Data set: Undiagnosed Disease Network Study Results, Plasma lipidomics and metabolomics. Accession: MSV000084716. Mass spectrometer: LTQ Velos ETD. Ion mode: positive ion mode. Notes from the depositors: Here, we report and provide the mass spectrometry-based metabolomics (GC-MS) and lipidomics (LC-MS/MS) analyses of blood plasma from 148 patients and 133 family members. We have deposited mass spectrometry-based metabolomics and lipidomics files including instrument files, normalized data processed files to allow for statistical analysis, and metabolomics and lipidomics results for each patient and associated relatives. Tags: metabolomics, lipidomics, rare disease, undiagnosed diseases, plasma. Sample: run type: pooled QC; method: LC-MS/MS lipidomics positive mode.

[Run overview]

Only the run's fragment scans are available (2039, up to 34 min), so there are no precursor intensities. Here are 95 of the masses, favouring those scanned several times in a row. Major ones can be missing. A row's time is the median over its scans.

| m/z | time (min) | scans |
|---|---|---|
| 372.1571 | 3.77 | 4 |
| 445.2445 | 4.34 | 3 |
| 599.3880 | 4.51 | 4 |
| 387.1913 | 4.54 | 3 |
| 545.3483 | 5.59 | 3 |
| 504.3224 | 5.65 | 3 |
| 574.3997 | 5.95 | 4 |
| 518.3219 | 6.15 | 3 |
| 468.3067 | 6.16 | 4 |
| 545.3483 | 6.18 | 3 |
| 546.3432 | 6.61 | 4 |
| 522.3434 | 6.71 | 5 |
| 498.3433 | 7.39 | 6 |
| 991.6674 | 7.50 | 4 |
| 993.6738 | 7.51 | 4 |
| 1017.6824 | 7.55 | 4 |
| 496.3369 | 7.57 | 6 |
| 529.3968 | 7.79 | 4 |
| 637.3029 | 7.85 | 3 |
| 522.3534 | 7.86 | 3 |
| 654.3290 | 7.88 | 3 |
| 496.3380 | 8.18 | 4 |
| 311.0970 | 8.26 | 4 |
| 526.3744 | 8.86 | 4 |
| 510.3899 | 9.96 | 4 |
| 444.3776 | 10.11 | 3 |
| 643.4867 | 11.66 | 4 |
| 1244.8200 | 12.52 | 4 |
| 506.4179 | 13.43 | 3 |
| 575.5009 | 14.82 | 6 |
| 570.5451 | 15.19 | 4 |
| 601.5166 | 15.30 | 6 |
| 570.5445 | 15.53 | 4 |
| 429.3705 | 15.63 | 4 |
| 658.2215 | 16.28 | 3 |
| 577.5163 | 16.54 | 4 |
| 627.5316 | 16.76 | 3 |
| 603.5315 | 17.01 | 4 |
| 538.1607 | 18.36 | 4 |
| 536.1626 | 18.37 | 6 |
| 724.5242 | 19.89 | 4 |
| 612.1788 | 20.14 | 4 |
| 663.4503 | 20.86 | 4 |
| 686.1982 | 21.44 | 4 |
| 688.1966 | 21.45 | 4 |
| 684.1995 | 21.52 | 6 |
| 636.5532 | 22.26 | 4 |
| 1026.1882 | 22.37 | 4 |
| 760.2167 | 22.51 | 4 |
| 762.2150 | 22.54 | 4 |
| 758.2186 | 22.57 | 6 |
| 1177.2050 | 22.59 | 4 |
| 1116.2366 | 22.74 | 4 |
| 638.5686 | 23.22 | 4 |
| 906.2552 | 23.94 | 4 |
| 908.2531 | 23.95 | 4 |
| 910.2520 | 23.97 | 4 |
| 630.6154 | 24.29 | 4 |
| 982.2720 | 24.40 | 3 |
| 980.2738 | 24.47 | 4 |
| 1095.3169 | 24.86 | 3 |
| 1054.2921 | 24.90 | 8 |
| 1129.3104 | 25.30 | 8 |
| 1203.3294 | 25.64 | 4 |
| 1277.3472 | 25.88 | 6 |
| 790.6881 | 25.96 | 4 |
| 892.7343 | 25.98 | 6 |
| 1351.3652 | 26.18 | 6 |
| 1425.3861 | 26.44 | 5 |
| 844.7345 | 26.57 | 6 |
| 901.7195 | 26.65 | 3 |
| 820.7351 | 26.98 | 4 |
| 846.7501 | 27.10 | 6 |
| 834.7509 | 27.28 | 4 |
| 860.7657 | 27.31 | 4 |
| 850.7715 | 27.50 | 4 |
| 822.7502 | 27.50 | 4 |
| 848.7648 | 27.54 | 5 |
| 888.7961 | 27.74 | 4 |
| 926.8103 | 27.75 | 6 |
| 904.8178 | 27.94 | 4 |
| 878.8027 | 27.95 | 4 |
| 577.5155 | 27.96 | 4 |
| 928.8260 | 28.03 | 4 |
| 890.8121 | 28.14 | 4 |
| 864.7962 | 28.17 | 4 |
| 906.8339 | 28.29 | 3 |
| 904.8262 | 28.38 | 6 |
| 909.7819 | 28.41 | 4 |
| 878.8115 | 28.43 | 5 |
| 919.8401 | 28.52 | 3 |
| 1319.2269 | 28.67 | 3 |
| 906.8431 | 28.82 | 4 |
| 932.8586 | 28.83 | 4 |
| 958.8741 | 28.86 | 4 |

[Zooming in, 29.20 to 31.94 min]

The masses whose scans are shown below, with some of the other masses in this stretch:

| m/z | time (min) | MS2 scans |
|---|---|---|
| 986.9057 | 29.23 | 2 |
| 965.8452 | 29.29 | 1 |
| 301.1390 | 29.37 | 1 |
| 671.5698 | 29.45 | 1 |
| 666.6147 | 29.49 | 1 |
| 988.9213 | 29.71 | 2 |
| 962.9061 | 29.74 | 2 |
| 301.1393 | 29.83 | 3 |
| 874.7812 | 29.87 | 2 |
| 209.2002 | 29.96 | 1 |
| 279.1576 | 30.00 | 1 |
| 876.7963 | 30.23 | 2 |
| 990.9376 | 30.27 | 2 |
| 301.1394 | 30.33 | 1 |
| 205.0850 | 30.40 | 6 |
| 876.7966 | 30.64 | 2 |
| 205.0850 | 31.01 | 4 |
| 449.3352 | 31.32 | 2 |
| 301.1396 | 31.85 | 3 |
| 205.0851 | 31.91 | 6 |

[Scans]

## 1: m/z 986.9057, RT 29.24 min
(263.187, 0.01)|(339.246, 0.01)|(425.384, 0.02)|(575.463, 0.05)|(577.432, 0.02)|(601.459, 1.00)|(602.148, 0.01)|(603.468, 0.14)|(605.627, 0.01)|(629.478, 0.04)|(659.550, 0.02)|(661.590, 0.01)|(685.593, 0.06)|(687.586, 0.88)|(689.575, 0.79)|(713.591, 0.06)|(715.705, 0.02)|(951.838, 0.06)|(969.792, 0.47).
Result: Best ion formula, uncertain: C63H120NO6+.

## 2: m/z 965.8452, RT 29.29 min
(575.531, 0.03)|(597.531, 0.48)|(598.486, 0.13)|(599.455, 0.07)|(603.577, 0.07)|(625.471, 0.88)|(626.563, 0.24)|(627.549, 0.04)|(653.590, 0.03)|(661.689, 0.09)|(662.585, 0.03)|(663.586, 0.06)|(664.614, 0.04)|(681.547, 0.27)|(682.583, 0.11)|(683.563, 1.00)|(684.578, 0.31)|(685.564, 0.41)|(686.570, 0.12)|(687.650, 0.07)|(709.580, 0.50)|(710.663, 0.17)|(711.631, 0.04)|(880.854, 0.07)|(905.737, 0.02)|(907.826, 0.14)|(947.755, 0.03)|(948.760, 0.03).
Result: The ion is C61H114NaO6+. A better scan would help confirm this.

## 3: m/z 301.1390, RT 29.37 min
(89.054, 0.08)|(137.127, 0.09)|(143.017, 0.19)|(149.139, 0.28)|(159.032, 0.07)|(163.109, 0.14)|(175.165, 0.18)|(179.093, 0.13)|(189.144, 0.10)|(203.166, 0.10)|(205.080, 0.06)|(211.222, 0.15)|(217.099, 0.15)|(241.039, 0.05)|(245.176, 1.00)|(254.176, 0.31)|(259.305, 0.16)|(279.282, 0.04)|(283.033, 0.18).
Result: Best ion formula, uncertain: C16H22NaO4+. A better scan would help confirm this.

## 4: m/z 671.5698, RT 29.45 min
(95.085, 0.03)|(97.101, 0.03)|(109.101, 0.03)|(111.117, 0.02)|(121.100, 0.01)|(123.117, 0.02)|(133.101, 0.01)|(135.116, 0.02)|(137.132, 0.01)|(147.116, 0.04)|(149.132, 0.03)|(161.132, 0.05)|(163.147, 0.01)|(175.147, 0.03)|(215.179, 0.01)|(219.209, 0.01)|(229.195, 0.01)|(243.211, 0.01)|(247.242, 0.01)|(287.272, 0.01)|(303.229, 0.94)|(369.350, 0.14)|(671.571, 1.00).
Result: A weak lead: CE 18:2, C45H76O2, [M+Na]+.
Annotated peaks:
- 147.116 C11H15+
- 161.132 C12H17+
- 303.229 C18H32NaO2+
- 369.350 C27H45+
- 671.571 C45H76NaO2+ (precursor)

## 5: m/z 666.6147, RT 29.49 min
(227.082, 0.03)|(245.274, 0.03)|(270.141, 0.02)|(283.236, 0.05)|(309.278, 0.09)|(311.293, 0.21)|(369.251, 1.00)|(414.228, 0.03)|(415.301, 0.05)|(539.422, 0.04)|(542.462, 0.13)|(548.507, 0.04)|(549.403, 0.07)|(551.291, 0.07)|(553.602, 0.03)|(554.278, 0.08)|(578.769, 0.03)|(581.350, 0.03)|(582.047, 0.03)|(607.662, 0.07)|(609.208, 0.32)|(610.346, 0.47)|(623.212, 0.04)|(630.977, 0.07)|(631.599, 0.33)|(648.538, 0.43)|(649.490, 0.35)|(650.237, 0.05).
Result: Elutes with scan 4, and together they fit one molecule, C45H76O2, as [M+Na]+ there and [M+NH4]+ here. That would make the ion C45H80NO2+.

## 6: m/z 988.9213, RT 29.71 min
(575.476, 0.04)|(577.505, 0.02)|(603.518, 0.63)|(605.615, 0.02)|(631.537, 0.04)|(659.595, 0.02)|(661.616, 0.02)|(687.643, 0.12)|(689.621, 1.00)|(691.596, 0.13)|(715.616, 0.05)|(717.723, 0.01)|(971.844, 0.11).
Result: The ion is C63H122NO6+. A better scan would help confirm this. Much of the strong signal is not assigned to this ion.

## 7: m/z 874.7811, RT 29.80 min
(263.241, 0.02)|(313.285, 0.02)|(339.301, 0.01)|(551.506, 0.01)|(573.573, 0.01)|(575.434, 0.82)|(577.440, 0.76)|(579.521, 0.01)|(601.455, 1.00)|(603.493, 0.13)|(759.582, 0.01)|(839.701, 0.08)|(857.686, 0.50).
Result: Best ion formula, uncertain: C55H104NO6+. A better scan would help confirm this. Much of the strong signal is not assigned to this ion.

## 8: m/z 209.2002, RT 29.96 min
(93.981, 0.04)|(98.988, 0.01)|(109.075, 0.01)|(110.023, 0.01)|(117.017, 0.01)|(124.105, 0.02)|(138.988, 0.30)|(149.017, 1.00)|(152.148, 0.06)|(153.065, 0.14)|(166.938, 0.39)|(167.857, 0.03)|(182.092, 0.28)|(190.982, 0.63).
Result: The ion is C13H25N2+. A better scan would help confirm this. Much of the strong signal is not assigned to this ion.

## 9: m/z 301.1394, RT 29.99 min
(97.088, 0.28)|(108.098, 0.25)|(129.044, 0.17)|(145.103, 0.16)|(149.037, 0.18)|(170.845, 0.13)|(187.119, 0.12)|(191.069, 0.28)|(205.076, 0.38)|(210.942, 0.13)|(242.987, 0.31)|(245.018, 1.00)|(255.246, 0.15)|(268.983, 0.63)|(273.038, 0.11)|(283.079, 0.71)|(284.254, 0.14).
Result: Best ion formula, uncertain: C16H22NaO4+. A better scan would help confirm this.

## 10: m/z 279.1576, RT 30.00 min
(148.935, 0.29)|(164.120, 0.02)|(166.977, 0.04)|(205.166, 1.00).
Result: The ion is C16H23O4+. A better scan would help confirm this. Much of the strong signal is not assigned to this ion.

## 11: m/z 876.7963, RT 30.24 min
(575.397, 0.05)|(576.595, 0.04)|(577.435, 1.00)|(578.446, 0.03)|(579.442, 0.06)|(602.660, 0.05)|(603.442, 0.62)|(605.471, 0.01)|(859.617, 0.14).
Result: Best ion formula, uncertain: C55H106NO6+. A better scan would help confirm this. Much of the strong signal is not assigned to this ion.

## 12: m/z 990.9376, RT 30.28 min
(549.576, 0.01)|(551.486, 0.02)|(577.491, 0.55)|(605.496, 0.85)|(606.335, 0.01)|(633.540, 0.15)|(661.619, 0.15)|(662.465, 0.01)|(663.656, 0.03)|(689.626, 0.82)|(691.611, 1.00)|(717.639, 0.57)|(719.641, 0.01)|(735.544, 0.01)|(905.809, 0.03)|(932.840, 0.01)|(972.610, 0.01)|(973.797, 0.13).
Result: Best ion formula, uncertain: C63H124NO6+. Much of the strong signal is not assigned to this ion.

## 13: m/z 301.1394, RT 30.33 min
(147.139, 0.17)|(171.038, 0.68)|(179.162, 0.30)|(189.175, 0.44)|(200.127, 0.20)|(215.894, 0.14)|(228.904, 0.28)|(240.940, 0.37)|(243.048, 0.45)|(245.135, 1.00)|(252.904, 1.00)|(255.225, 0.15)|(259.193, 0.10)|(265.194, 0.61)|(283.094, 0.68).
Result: Best ion formula, uncertain: C16H22NaO4+. A better scan would help confirm this.

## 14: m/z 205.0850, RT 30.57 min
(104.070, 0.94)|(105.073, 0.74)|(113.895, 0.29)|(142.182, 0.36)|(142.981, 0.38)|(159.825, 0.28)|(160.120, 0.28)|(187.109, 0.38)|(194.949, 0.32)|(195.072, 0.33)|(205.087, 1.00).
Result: Best ion formula, uncertain: C12H13O3+. A better scan would help confirm this.

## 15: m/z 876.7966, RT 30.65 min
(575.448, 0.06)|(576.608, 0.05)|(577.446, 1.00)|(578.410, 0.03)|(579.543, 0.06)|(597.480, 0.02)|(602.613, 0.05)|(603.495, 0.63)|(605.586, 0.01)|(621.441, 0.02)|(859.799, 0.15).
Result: The ion is C55H106NO6+. A better scan would help confirm this. Much of the strong signal is not assigned to this ion.

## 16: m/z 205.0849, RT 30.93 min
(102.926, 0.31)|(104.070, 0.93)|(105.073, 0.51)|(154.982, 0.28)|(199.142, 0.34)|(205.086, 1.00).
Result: Best ion formula, uncertain: C12H13O3+. A better scan would help confirm this.

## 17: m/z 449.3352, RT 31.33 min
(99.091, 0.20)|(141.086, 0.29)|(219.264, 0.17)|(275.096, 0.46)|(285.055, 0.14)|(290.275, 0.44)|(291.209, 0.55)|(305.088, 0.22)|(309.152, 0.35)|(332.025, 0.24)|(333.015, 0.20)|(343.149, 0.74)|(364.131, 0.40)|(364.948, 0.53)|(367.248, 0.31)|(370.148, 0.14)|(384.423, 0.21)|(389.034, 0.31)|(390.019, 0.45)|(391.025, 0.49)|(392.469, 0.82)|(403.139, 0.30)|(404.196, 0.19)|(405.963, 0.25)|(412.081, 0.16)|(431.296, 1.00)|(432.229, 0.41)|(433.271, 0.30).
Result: Best ion formula, uncertain: C26H45N2O4+. A better scan would help confirm this. Much of the strong signal is not assigned to this ion.

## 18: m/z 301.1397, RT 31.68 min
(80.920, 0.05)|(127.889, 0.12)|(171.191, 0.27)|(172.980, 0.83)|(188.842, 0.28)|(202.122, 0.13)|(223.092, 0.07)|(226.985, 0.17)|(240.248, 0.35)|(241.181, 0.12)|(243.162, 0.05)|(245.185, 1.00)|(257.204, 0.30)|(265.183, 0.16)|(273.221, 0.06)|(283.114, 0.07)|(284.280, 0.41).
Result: Best ion formula, uncertain: C16H22NaO4+. A better scan would help confirm this.

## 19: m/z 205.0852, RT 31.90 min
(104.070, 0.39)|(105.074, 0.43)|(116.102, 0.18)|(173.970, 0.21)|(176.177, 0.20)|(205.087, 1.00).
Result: Best ion formula, uncertain: C12H13O3+. A better scan would help confirm this.

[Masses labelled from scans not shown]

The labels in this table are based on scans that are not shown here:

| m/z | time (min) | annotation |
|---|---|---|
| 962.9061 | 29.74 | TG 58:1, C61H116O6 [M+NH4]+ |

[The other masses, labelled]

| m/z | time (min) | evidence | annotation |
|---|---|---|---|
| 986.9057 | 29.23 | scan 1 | tentatively C63H120NO6+ |
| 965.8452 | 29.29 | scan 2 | probably C61H114NaO6+ |
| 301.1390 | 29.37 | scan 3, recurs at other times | tentatively C16H22NaO4+ (perhaps background, or a peak's tail) |
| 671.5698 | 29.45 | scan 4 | tentatively CE 18:2, C45H76O2 [M+Na]+ |
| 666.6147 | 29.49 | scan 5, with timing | probably [M+NH4]+ of the molecule that gives 671.5698 (tentatively CE 18:2) |
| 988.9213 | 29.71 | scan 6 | probably C63H122NO6+ (the spectrum may be mixed) |
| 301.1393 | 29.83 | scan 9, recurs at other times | tentatively C16H22NaO4+ (perhaps background, or a peak's tail) |
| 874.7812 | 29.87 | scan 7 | tentatively C55H104NO6+ (the spectrum may be mixed) |
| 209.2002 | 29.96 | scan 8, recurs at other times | probably C13H25N2+ (the spectrum may be mixed) (perhaps background, or a peak's tail) |
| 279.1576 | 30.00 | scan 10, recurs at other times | probably C16H23O4+ (the spectrum may be mixed) (perhaps background, or a peak's tail) |
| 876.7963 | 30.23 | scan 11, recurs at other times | tentatively C55H106NO6+ (the spectrum may be mixed) (perhaps background, or a peak's tail) |
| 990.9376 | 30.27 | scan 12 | tentatively C63H124NO6+ (the spectrum may be mixed) |
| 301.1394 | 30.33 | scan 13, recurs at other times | tentatively C16H22NaO4+ (perhaps background, or a peak's tail) |
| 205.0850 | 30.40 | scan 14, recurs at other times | tentatively C12H13O3+ (perhaps background, or a peak's tail) |
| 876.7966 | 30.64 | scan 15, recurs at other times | probably C55H106NO6+ (the spectrum may be mixed) (perhaps background, or a peak's tail) |
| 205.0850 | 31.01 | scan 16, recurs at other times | tentatively C12H13O3+ (perhaps background, or a peak's tail) |
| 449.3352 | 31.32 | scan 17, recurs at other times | tentatively C26H45N2O4+ (the spectrum may be mixed) (perhaps background, or a peak's tail) |
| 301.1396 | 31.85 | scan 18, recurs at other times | tentatively C16H22NaO4+ (perhaps background, or a peak's tail) |
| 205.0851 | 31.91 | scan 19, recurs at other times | tentatively C12H13O3+ (perhaps background, or a peak's tail) |

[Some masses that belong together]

- At 29.45 min, 2 masses probably come from one molecule, tentatively CE 18:2 (C45H76O2): 671.5698 [M+Na]+ and 666.6147 [M+NH4]+.